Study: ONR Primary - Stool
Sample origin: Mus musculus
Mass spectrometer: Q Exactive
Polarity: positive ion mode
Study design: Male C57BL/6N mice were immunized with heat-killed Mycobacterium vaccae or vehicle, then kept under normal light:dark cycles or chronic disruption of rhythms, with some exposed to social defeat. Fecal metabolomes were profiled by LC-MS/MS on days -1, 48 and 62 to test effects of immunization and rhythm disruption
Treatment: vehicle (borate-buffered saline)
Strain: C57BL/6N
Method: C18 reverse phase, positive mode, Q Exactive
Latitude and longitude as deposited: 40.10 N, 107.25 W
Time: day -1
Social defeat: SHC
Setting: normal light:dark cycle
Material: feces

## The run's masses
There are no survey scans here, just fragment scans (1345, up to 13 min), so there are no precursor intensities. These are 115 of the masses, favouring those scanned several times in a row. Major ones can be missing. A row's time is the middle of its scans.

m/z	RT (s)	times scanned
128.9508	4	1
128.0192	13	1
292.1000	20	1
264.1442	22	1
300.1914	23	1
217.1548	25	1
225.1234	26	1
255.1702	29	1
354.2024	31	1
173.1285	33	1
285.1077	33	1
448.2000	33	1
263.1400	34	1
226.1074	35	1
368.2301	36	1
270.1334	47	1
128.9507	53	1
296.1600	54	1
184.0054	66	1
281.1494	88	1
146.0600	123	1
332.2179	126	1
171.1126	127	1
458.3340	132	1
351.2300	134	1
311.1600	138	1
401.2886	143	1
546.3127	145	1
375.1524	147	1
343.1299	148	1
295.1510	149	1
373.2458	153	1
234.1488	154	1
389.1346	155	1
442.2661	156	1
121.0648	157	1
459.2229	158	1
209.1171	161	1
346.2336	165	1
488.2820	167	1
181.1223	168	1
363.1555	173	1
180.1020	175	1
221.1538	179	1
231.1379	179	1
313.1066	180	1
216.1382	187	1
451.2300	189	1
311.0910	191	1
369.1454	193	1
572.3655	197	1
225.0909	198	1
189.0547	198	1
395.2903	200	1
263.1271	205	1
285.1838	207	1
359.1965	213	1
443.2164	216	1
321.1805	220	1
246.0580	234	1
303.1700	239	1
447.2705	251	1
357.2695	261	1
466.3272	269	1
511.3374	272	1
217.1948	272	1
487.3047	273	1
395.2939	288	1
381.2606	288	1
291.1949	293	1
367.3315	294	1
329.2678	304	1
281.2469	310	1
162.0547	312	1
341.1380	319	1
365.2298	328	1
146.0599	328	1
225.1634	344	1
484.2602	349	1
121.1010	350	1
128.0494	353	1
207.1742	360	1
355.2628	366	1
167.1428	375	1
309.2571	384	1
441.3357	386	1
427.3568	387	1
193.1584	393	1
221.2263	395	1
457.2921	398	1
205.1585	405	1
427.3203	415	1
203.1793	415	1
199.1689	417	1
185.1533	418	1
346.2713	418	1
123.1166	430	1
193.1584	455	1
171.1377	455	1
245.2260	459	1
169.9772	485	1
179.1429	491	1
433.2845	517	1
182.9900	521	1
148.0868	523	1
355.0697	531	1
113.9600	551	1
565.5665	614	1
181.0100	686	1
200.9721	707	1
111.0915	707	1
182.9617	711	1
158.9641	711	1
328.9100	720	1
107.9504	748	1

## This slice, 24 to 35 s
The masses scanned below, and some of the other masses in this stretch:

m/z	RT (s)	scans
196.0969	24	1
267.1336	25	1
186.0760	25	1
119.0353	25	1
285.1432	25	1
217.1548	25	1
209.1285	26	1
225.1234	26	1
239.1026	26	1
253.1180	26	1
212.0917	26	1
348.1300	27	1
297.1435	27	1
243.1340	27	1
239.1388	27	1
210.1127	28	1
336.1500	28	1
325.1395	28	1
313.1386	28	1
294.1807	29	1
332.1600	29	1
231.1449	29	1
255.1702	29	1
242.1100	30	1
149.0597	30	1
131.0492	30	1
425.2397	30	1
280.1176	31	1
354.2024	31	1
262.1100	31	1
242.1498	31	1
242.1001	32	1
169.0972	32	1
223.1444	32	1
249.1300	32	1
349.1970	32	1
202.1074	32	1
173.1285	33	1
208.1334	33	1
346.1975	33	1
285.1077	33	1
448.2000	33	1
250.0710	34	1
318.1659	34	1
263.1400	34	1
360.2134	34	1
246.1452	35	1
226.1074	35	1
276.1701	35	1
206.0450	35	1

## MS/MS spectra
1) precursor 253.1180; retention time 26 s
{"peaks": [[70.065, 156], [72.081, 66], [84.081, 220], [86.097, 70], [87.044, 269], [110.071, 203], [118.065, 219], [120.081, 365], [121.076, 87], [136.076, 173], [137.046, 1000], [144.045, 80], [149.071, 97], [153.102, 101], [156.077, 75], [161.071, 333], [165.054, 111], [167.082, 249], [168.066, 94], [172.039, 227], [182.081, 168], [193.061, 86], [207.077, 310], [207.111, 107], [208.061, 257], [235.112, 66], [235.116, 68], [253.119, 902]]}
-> Ion C12H17N2O4+, likely [M+H]+ of C12H16N2O4; structure open.
Peak formulas, by exact mass:
  70.065 = C4H8N+ (loss of C8H9NO4)
  72.081 = C4H10N+ (loss of C8H7NO4)
  84.081 = C5H10N+ (loss of C7H7NO4)
  86.097 = C5H12N+ (loss of C7H5NO4)
  87.044 = C4H7O2+ (loss of C8H10N2O2)
  118.065 = C8H8N+ (loss of C4H9NO4)
  120.081 = C8H10N+ (loss of C4H7NO4)
  121.076 = C7H9N2+ (loss of C5H8O4)
  136.076 = C8H10NO+ (loss of C4H7NO3)
  144.045 = C9H6NO+
  149.071 = C8H9N2O+ (loss of C4H8O3)
  153.102 = C8H13N2O+ (loss of C4H4O3)
  161.071 = C9H9N2O+ (loss of C3H8O3)
  165.054 = C9H9O3+ (loss of C3H8N2O)
  167.082 = C8H11N2O2+ (loss of C4H6O2)
  168.066 = C8H10NO3+ (loss of C4H7NO)
  172.039 = C10H6NO2+
  182.081 = C9H12NO3+ (loss of C3H5NO)
  193.061 = C9H9N2O3+ (loss of C3H8O)
  207.077 = C10H11N2O3+ (loss of C2H6O)
  208.061 = C10H10NO4+ (loss of C2H7N)
  253.119 = C12H17N2O4+ (precursor)

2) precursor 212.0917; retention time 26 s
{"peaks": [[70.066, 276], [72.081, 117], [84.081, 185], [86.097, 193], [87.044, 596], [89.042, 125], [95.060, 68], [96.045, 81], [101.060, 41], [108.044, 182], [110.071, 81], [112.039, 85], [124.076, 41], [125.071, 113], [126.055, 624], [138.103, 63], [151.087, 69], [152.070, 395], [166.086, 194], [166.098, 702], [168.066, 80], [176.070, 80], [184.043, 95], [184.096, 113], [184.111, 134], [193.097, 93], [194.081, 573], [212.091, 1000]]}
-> Ion C10H14NO4+, likely [M+H]+ of C10H13NO4; structure open.
Possible structures for C10H13NO4 [M+H]+ (probability):
  4-[2-formyl-5-(hydroxymethyl)pyrrol-1-yl]butanoic acid, O=Cc1ccc(CO)n1CCCC(=O)O: 0.14
  other: 0.86
Peak formulas, by exact mass:
  70.066 = C4H8N+ (loss of C6H6O4)
  72.081 = C4H10N+ (loss of C6H4O4)
  84.081 = C5H10N+ (loss of C5H4O4)
  87.044 = C4H7O2+ (loss of C6H7NO2)
  96.045 = C5H6NO+ (loss of C5H8O3)
  101.060 = C5H9O2+ (loss of C5H5NO2)
  108.044 = C6H6NO+ (loss of C4H8O3)
  112.039 = C5H6NO2+ (loss of C5H8O2)
  124.076 = C7H10NO+ (loss of C3H4O3)
  126.055 = C6H8NO2+ (loss of C4H6O2)
  152.070 = C8H10NO2+ (loss of C2H4O2)
  166.086 = C9H12NO2+ (loss of CH2O2)
  168.066 = C8H10NO3+ (loss of C2H4O)
  176.070 = C10H10NO2+ (loss of 2 H2O)
  184.096 = C9H14NO3+ (loss of CO)
  194.081 = C10H12NO3+ (loss of H2O)
  212.091 = C10H14NO4+ (precursor)

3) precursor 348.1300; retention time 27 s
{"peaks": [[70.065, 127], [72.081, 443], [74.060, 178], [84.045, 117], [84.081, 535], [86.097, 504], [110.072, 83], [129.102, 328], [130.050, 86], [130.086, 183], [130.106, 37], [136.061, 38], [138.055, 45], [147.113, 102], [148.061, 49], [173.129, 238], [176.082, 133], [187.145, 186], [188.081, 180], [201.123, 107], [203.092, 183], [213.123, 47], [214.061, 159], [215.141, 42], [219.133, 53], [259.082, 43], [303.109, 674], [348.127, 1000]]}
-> Neutral losses: CH3NO to 303.109. Fragments with one fitting formula: 173.129 C8H17N2O2+, 147.113 C6H15N2O2+, 138.055 C7H8NO2+, 130.086 C6H12NO2+, 130.050 C5H8NO3+, 129.102 C6H13N2O+, 110.072 C5H8N3+, 86.097 C5H12N+, 84.081 C5H10N+, 84.045 C4H6NO+, 74.060 C3H8NO+, 72.081 C4H10N+, 70.065 C4H8N+. Candidate ion formulas, none certain: C15H18N5O5+ 0.50.

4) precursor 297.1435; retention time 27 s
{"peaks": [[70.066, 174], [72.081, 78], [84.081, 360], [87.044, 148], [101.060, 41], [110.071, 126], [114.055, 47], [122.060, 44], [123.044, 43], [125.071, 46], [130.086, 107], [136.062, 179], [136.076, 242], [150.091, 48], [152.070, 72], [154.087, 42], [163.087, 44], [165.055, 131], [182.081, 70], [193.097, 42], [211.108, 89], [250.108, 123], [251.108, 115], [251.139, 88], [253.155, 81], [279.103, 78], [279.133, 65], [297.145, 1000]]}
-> Ion formula probably C14H21N2O5+.
Peak formulas, by exact mass:
  70.066 = C4H8N+
  72.081 = C4H10N+
  84.081 = C5H10N+
  87.044 = C4H7O2+
  101.060 = C5H9O2+ (loss of C9H12N2O3)
  114.055 = C5H8NO2+ (loss of C9H13NO3)
  122.060 = C7H8NO+ (loss of C7H13NO4)
  123.044 = C7H7O2+ (loss of C7H14N2O3)
  125.071 = C6H9N2O+ (loss of C8H12O4)
  130.086 = C6H12NO2+ (loss of C8H9NO3)
  136.076 = C8H10NO+ (loss of C6H11NO4)
  150.091 = C9H12NO+ (loss of C5H9NO4)
  152.070 = C8H10NO2+ (loss of C6H11NO3)
  154.087 = C8H12NO2+ (loss of C6H9NO3)
  163.087 = C9H11N2O+ (loss of C5H10O4)
  165.055 = C9H9O3+ (loss of C5H12N2O2)
  182.081 = C9H12NO3+ (loss of C5H9NO2)
  193.097 = C10H13N2O2+ (loss of C4H8O3)
  211.108 = C10H15N2O3+ (loss of C4H6O2)
  250.108 = C13H16NO4+ (loss of CH5NO)
  251.139 = C13H19N2O3+ (loss of CH2O2)
  253.155 = C13H21N2O3+ (loss of CO2)
  279.133 = C14H19N2O4+ (loss of H2O)
  297.145 = C14H21N2O5+ (precursor)

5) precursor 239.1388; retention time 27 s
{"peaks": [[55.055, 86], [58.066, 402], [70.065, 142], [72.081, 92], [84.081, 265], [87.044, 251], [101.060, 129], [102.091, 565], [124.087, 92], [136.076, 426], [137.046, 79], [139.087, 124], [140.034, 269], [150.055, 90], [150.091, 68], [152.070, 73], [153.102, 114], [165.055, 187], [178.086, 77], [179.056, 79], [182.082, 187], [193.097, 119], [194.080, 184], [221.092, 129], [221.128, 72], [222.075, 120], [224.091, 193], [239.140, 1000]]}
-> Ion formula C12H19N2O3+; adduct and structure open. This scan alone may not settle the call.
Possible structures for C12H18N2O3 [M+H]+ (probability):
  NCCCNC(Cc1ccc(O)cc1)C(=O)O: 0.34
  6-amino-2-(4-hydroxyanilino)hexanoic acid, NCCCCC(Nc1ccc(O)cc1)C(=O)O: 0.07
  other: 0.59
Peak formulas, by exact mass:
  55.055 = C4H7+ (loss of C8H12N2O3)
  58.066 = C3H8N+ (loss of C9H11NO3)
  70.065 = C4H8N+ (loss of C8H11NO3)
  72.081 = C4H10N+ (loss of C8H9NO3)
  84.081 = C5H10N+ (loss of C7H9NO3)
  87.044 = C4H7O2+ (loss of C8H12N2O)
  101.060 = C5H9O2+ (loss of C7H10N2O)
  102.091 = C5H12NO+ (loss of C7H7NO2)
  136.076 = C8H10NO+ (loss of C4H9NO2)
  139.087 = C7H11N2O+ (loss of C5H8O2)
  140.034 = C6H6NO3+ (loss of C6H13N)
  150.055 = C8H8NO2+ (loss of C4H11NO)
  150.091 = C9H12NO+ (loss of C3H7NO2)
  152.070 = C8H10NO2+ (loss of C4H9NO)
  153.102 = C8H13N2O+ (loss of C4H6O2)
  165.055 = C9H9O3+ (loss of C3H10N2)
  178.086 = C10H12NO2+ (loss of C2H7NO)
  182.082 = C9H12NO3+ (loss of C3H7N)
  193.097 = C10H13N2O2+ (loss of C2H6O)
  194.080 = C10H12NO3+ (loss of C2H7N)
  221.128 = C12H17N2O2+ (loss of H2O)
  239.140 = C12H19N2O3+ (precursor)

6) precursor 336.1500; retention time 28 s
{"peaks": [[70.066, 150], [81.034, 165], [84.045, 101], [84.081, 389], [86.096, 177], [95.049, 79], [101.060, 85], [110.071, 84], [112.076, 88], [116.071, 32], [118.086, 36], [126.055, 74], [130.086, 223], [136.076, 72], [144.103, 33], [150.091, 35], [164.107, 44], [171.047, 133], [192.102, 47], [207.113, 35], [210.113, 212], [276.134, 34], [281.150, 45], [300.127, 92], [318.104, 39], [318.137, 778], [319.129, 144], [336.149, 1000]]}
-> Fragments with one fitting formula: 136.076 C8H10NO+, 130.086 C6H12NO2+, 126.055 C6H8NO2+, 112.076 C6H10NO+, 110.071 C5H8N3+, 101.060 C5H9O2+, 95.049 C6H7O+, 86.096 C5H12N+, 84.081 C5H10N+, 84.045 C4H6NO+, 81.034 C5H5O+, 70.066 C4H8N+.

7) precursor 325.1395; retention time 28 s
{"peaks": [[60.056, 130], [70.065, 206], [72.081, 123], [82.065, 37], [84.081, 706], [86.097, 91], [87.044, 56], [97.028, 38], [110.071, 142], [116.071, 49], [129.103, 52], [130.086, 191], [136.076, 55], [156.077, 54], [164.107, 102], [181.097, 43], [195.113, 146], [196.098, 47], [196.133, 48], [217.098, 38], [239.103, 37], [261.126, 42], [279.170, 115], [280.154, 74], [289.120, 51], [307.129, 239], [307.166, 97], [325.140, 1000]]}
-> Ion formula probably C15H21N2O6+. This scan alone may not settle the call.
Peak formulas, by exact mass:
  70.065 = C4H8N+
  72.081 = C4H10N+
  82.065 = C5H8N+
  84.081 = C5H10N+
  86.097 = C5H12N+
  87.044 = C4H7O2+
  97.028 = C5H5O2+
  116.071 = C5H10NO2+
  129.103 = C6H13N2O+ (loss of C9H8O5)
  130.086 = C6H12NO2+ (loss of C9H9NO4)
  136.076 = C8H10NO+ (loss of C7H11NO5)
  164.107 = C10H14NO+ (loss of C5H7NO5)
  181.097 = C9H13N2O2+ (loss of C6H8O4)
  195.113 = C10H15N2O2+ (loss of C5H6O4)
  196.098 = C10H14NO3+ (loss of C5H7NO3)
  196.133 = C11H18NO2+ (loss of C4H3NO4)
  217.098 = C12H13N2O2+ (loss of C3H8O4)
  239.103 = C11H15N2O4+ (loss of C4H6O2)
  307.129 = C15H19N2O5+ (loss of H2O)
  325.140 = C15H21N2O6+ (precursor)

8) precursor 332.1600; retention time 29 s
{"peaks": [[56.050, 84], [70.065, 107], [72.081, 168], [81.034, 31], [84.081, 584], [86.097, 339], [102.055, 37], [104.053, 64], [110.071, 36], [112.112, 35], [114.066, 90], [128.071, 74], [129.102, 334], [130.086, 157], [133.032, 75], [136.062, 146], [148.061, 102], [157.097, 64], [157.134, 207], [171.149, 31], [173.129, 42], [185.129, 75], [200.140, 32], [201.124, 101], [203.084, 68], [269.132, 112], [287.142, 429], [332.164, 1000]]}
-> Fragments with one fitting formula: 173.129 C8H17N2O2+, 171.149 C9H19N2O+, 157.134 C8H17N2O+, 157.097 C7H13N2O2+, 136.062 C5H6N5+, 130.086 C6H12NO2+, 129.102 C6H13N2O+, 128.071 C6H10NO2+, 114.066 C4H8N3O+, 112.112 C7H14N+, 110.071 C5H8N3+, 102.055 C4H8NO2+, 86.097 C5H12N+, 84.081 C5H10N+, 81.034 C5H5O+, 72.081 C4H10N+, 70.065 C4H8N+, 56.050 C3H6N+.

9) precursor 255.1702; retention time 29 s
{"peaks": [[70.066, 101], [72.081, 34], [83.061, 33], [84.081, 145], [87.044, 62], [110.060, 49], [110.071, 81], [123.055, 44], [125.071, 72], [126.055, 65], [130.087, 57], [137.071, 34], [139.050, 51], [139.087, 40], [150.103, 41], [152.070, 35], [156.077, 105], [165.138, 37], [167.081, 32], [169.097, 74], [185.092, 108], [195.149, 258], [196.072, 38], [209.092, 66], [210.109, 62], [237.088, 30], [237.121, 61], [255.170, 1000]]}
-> Ion formula probably C13H23N2O3+. The call may need more than this one scan.
Peak formulas, by exact mass:
  70.066 = C4H8N+ (loss of C9H15NO3)
  72.081 = C4H10N+ (loss of C9H13NO3)
  83.061 = C4H7N2+ (loss of C9H16O3)
  84.081 = C5H10N+ (loss of C8H13NO3)
  87.044 = C4H7O2+ (loss of C9H16N2O)
  110.060 = C6H8NO+ (loss of C7H15NO2)
  123.055 = C6H7N2O+ (loss of C7H16O2)
  125.071 = C6H9N2O+ (loss of C7H14O2)
  126.055 = C6H8NO2+ (loss of C7H15NO)
  130.087 = C6H12NO2+ (loss of C7H11NO)
  137.071 = C7H9N2O+ (loss of C6H14O2)
  139.050 = C6H7N2O2+ (loss of C7H16O)
  139.087 = C7H11N2O+ (loss of C6H12O2)
  152.070 = C8H10NO2+ (loss of C5H13NO)
  165.138 = C10H17N2+ (loss of C3H6O3)
  167.081 = C8H11N2O2+ (loss of C5H12O)
  169.097 = C8H13N2O2+ (loss of C5H10O)
  185.092 = C8H13N2O3+ (loss of C5H10)
  195.149 = C11H19N2O+ (loss of C2H4O2)
  255.170 = C13H23N2O3+ (precursor)

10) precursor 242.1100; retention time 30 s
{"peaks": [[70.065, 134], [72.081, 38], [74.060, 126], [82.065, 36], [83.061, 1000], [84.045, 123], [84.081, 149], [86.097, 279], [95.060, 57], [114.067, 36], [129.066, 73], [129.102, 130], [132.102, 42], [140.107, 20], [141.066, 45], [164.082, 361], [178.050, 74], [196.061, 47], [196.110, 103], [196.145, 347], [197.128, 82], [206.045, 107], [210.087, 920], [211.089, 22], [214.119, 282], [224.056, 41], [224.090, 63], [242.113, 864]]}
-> Fragments with one fitting formula: 129.102 C6H13N2O+, 129.066 C5H9N2O2+, 86.097 C5H12N+, 84.081 C5H10N+, 84.045 C4H6NO+, 83.061 C4H7N2+, 74.060 C3H8NO+, 70.065 C4H8N+.

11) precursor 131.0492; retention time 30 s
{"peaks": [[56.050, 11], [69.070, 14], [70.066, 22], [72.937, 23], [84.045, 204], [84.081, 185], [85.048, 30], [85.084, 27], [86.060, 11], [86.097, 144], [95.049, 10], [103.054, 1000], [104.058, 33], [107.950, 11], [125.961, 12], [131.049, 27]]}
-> Neutral losses: CO to 103.054. Fragments with one fitting formula: 103.054 C8H7+, 84.081 C5H10N+.

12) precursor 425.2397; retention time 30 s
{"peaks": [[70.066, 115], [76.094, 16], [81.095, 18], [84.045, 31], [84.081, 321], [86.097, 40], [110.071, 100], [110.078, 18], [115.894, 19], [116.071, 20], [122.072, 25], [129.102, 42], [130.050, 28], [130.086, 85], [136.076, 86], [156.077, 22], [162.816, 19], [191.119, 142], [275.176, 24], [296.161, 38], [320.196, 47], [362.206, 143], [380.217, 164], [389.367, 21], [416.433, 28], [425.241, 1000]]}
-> Ion formula probably C20H33N4O6+.
Peak formulas, by exact mass:
  70.066 = C4H8N+
  84.045 = C4H6NO+
  84.081 = C5H10N+
  86.097 = C5H12N+
  110.071 = C5H8N3+
  116.071 = C5H10NO2+
  122.072 = C6H8N3+
  129.102 = C6H13N2O+
  130.050 = C5H8NO3+
  130.086 = C6H12NO2+
  136.076 = C8H10NO+
  156.077 = C6H10N3O2+
  191.119 = C11H15N2O+
  275.176 = C16H23N2O2+ (loss of C4H10N2O4)
  296.161 = C14H22N3O4+ (loss of C6H11NO2)
  320.196 = C17H26N3O3+ (loss of C3H7NO3)
  362.206 = C19H28N3O4+ (loss of CH5NO2)
  380.217 = C19H30N3O5+ (loss of CH3NO)
  425.241 = C20H33N4O6+ (precursor)

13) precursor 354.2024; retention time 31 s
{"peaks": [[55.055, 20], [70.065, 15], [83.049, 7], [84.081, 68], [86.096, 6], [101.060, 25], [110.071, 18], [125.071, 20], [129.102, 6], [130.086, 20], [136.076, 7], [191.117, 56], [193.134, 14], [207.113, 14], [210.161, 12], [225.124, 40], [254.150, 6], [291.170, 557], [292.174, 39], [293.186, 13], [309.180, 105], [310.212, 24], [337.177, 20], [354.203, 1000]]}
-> Ion formula probably C17H28N3O5+.
Peak formulas, by exact mass:
  84.081 = C5H10N+
  101.060 = C5H9O2+
  191.117 = C11H15N2O+ (loss of C6H13NO4)
  225.124 = C11H17N2O3+ (loss of C6H11NO2)
  291.170 = C16H23N2O3+ (loss of CH5NO2)
  309.180 = C16H25N2O4+ (loss of CH3NO)
  310.212 = C16H28N3O3+ (loss of CO2)
  354.203 = C17H28N3O5+ (precursor)

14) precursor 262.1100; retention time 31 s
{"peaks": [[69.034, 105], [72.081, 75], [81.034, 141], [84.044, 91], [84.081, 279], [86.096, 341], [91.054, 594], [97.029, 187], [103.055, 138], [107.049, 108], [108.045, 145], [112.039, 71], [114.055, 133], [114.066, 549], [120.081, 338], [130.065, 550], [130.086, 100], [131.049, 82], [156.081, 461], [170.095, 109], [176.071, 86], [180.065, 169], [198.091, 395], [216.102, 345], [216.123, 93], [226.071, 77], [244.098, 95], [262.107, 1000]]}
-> Fragments with one fitting formula: 156.081 C11H10N+, 130.086 C6H12NO2+, 130.065 C9H8N+, 120.081 C8H10N+, 114.055 C5H8NO2+, 112.039 C5H6NO2+, 103.055 C8H7+, 97.029 C5H5O2+, 91.054 C7H7+, 86.096 C5H12N+, 84.081 C5H10N+, 84.044 C4H6NO+, 81.034 C5H5O+, 72.081 C4H10N+, 69.034 C4H5O+.

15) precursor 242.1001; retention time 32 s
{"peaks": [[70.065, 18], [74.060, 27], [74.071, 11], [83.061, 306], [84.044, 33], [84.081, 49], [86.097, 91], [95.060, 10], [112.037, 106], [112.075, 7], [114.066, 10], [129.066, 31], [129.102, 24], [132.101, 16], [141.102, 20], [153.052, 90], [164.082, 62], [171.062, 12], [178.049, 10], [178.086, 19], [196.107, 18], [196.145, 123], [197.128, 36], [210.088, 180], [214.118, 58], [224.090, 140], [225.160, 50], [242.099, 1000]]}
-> Ion formula C9H17NNaO5+; adduct and structure open.

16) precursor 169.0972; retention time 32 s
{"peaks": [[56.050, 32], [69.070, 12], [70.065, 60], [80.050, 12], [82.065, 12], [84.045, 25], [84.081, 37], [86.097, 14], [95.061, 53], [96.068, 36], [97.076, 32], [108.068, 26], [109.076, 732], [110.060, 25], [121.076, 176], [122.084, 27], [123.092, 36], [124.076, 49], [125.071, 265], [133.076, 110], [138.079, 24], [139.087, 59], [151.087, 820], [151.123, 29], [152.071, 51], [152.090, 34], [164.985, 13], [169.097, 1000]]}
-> Ion formula C8H13N2O2+; adduct and structure open.
Peak formulas, by exact mass:
  70.065 = C4H8N+ (loss of C4H5NO2)
  84.081 = C5H10N+ (loss of C3H3NO2)
  95.061 = C5H7N2+ (loss of C3H6O2)
  109.076 = C6H9N2+ (loss of C2H4O2)
  121.076 = C7H9N2+ (loss of CH4O2)
  123.092 = C7H11N2+ (loss of CH2O2)
  124.076 = C7H10NO+ (loss of CH3NO)
  125.071 = C6H9N2O+ (loss of C2H4O)
  133.076 = C8H9N2+ (loss of 2 H2O)
  139.087 = C7H11N2O+ (loss of CH2O)
  151.087 = C8H11N2O+ (loss of H2O)
  152.071 = C8H10NO2+ (loss of NH3)
  169.097 = C8H13N2O2+ (precursor)

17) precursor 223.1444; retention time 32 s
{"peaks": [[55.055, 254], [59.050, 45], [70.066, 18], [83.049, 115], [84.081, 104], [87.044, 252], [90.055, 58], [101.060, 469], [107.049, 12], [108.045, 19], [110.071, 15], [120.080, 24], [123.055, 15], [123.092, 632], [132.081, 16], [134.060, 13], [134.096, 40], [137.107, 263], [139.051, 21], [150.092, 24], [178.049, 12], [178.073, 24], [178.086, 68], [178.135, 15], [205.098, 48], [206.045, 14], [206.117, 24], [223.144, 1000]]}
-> Ion formula probably C12H19N2O2+. This scan alone may not settle the call.
Peak formulas, by exact mass:
  55.055 = C4H7+ (loss of C8H12N2O2)
  59.050 = C3H7O+ (loss of C9H12N2O)
  83.049 = C5H7O+ (loss of C7H12N2O)
  84.081 = C5H10N+ (loss of C7H9NO2)
  87.044 = C4H7O2+ (loss of C8H12N2)
  90.055 = C3H8NO2+ (loss of C9H11N)
  101.060 = C5H9O2+ (loss of C7H10N2)
  123.092 = C7H11N2+ (loss of C5H8O2)
  134.096 = C9H12N+ (loss of C3H7NO2)
  137.107 = C8H13N2+ (loss of C4H6O2)
  178.086 = C10H12NO2+ (loss of C2H7N)
  223.144 = C12H19N2O2+ (precursor)

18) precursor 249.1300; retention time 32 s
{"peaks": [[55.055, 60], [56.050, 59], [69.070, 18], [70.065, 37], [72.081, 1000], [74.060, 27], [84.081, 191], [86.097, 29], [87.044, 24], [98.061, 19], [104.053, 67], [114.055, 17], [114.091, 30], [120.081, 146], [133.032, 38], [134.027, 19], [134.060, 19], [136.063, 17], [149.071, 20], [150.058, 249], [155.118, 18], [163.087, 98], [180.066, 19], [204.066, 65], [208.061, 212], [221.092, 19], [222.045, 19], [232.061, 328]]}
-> Fragments with one fitting formula: 55.055 C4H7+.

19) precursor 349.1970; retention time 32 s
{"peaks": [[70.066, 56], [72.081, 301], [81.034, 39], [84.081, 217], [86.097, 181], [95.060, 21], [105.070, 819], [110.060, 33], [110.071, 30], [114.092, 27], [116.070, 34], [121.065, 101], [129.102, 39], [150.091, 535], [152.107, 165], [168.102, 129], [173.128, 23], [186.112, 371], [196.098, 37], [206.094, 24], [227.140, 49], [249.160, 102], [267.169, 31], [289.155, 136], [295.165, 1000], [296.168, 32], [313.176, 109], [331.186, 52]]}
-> Ion C15H29N2O7+, likely [M+H]+ of C15H28N2O7; structure open.
Peak formulas, by exact mass:
  70.066 = C4H8N+
  72.081 = C4H10N+
  84.081 = C5H10N+
  86.097 = C5H12N+
  105.070 = C8H9+
  121.065 = C8H9O+
  150.091 = C9H12NO+
  152.107 = C9H14NO+ (loss of C6H15NO6)
  168.102 = C9H14NO2+ (loss of C6H15NO5)
  186.112 = C9H16NO3+ (loss of C6H13NO4)
  227.140 = C11H19N2O3+ (loss of C4H10O4)
  249.160 = C14H21N2O2+
  295.165 = C15H23N2O4+ (loss of 3 H2O)
  313.176 = C15H25N2O5+ (loss of 2 H2O)
  331.186 = C15H27N2O6+ (loss of H2O)

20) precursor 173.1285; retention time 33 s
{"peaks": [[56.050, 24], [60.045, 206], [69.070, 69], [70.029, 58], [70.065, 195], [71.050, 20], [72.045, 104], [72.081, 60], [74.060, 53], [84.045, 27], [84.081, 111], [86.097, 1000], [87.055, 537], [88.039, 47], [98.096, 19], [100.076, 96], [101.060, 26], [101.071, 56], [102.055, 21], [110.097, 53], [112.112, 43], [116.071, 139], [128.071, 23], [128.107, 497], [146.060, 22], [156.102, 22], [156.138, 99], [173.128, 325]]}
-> Ion formula C8H17N2O2+; adduct and structure open.
Peak formulas, by exact mass:
  60.045 = C2H6NO+ (loss of C6H11NO)
  69.070 = C5H9+ (loss of C3H8N2O2)
  70.029 = C3H4NO+ (loss of C5H13NO)
  70.065 = C4H8N+ (loss of C4H9NO2)
  72.045 = C3H6NO+ (loss of C5H11NO)
  72.081 = C4H10N+ (loss of C4H7NO2)
  74.060 = C3H8NO+ (loss of C5H9NO)
  84.081 = C5H10N+ (loss of C3H7NO2)
  86.097 = C5H12N+ (loss of C3H5NO2)
  87.055 = C3H7N2O+ (loss of C5H10O)
  88.039 = C3H6NO2+ (loss of C5H11N)
  100.076 = C5H10NO+ (loss of C3H7NO)
  101.071 = C4H9N2O+ (loss of C4H8O)
  110.097 = C7H12N+ (loss of CH5NO2)
  112.112 = C7H14N+ (loss of CH3NO2)
  116.071 = C5H10NO2+ (loss of C3H7N)
  128.107 = C7H14NO+ (loss of CH3NO)
  173.128 = C8H17N2O2+ (precursor)

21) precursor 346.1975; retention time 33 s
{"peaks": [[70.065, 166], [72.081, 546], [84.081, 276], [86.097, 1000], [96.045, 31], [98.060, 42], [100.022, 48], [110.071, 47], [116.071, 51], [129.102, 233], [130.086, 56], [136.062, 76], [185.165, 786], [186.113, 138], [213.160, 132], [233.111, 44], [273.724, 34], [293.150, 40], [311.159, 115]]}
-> [M+H]+ of C15H27N3O6; a weak lead is Leu-Asp-Val, CC(C)CC(N)C(=O)NC(CC(=O)O)C(=O)NC(C(=O)O)C(C)C or something close to it.
Peak formulas, by exact mass:
  70.065 = C4H8N+
  72.081 = C4H10N+
  84.081 = C5H10N+
  86.097 = C5H12N+
  98.060 = C5H8NO+
  110.071 = C5H8N3+
  116.071 = C5H10NO2+
  129.102 = C6H13N2O+
  130.086 = C6H12NO2+
  185.165 = C10H21N2O+ (loss of C5H7NO5)
  186.113 = C9H16NO3+ (loss of C6H12N2O3)
  213.160 = C11H21N2O2+ (loss of C4H7NO4)
  311.159 = C15H23N2O5+ (loss of H2O + NH3)

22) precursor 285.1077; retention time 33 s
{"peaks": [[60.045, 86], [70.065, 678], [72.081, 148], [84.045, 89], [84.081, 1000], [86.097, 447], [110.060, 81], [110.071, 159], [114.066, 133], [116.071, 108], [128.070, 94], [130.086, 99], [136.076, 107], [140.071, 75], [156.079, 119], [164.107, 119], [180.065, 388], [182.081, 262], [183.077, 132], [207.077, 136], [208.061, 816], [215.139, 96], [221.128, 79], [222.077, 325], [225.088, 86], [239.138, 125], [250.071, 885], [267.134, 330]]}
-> Ion formula probably C12H17N2O6+.
Peak formulas, by exact mass:
  60.045 = C2H6NO+
  70.065 = C4H8N+
  72.081 = C4H10N+
  84.045 = C4H6NO+
  84.081 = C5H10N+
  86.097 = C5H12N+ (loss of C7H5NO6)
  110.060 = C6H8NO+ (loss of C6H9NO5)
  116.071 = C5H10NO2+ (loss of C7H7NO4)
  128.070 = C6H10NO2+ (loss of C6H7NO4)
  130.086 = C6H12NO2+ (loss of C6H5NO4)
  136.076 = C8H10NO+ (loss of C4H7NO5)
  140.071 = C7H10NO2+ (loss of C5H7NO4)
  164.107 = C10H14NO+ (loss of C2H3NO5)
  180.065 = C9H10NO3+ (loss of C3H7NO3)
  182.081 = C9H12NO3+ (loss of C3H5NO3)
  183.077 = C8H11N2O3+ (loss of C4H6O3)
  207.077 = C10H11N2O3+ (loss of C2H6O3)
  208.061 = C10H10NO4+ (loss of C2H7NO2)
  222.077 = C11H12NO4+ (loss of CH5NO2)
  225.088 = C10H13N2O4+ (loss of C2H4O2)
  250.071 = C12H12NO5+ (loss of H2O + NH3)

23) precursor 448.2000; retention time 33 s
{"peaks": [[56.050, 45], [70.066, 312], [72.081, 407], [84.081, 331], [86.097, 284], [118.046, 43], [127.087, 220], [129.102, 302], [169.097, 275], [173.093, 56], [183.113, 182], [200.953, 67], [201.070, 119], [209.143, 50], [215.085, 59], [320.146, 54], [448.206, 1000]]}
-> Fragments with one fitting formula: 169.097 C8H13N2O2+, 129.102 C6H13N2O+, 127.087 C6H11N2O+, 86.097 C5H12N+, 84.081 C5H10N+, 72.081 C4H10N+, 70.066 C4H8N+, 56.050 C3H6N+.

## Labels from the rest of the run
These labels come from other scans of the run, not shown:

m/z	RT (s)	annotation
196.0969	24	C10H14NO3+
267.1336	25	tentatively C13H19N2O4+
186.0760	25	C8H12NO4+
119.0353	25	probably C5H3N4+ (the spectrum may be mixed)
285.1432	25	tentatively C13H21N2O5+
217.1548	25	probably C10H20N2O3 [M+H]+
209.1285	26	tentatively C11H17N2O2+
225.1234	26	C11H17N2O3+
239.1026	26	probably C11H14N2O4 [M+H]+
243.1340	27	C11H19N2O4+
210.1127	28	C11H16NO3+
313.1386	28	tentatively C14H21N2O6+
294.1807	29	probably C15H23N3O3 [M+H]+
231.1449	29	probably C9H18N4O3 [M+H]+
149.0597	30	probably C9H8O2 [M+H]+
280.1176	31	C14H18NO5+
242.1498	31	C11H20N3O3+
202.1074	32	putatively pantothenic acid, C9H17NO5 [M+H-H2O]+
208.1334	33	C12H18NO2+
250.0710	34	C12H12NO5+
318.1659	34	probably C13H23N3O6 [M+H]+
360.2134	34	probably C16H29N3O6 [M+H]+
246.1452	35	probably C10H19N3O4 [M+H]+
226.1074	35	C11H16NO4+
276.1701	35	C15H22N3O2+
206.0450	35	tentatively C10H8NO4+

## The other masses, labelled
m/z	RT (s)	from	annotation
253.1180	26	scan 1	probably C12H16N2O4 [M+H]+
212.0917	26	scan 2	probably C10H13NO4 [M+H]+
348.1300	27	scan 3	unassigned
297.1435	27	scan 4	tentatively C14H21N2O5+
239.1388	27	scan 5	probably C12H19N2O3+
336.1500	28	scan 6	unassigned
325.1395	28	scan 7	tentatively C15H21N2O6+
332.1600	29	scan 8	unassigned
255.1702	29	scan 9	tentatively C13H23N2O3+
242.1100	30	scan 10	unassigned
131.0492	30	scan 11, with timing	probably [M+H-H2O]+ of the molecule that gives 149.0597 (C9H8O2)
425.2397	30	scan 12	tentatively C20H33N4O6+
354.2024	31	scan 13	tentatively C17H28N3O5+
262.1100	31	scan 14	unassigned
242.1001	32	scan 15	probably C9H17NNaO5+
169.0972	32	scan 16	C8H13N2O2+
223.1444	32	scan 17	tentatively C12H19N2O2+
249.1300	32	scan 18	unassigned
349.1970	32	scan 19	probably C15H28N2O7 [M+H]+
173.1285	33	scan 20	C8H17N2O2+
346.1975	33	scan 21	tentatively Leu-Asp-Val or an isomer, C15H27N3O6 [M+H]+
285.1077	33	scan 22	tentatively C12H17N2O6+
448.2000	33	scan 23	unassigned
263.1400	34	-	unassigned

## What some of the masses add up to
- At 30 s, 2 masses probably come from one molecule, C9H8O2: 149.0597 [M+H]+ and 131.0492 [M+H-H2O]+.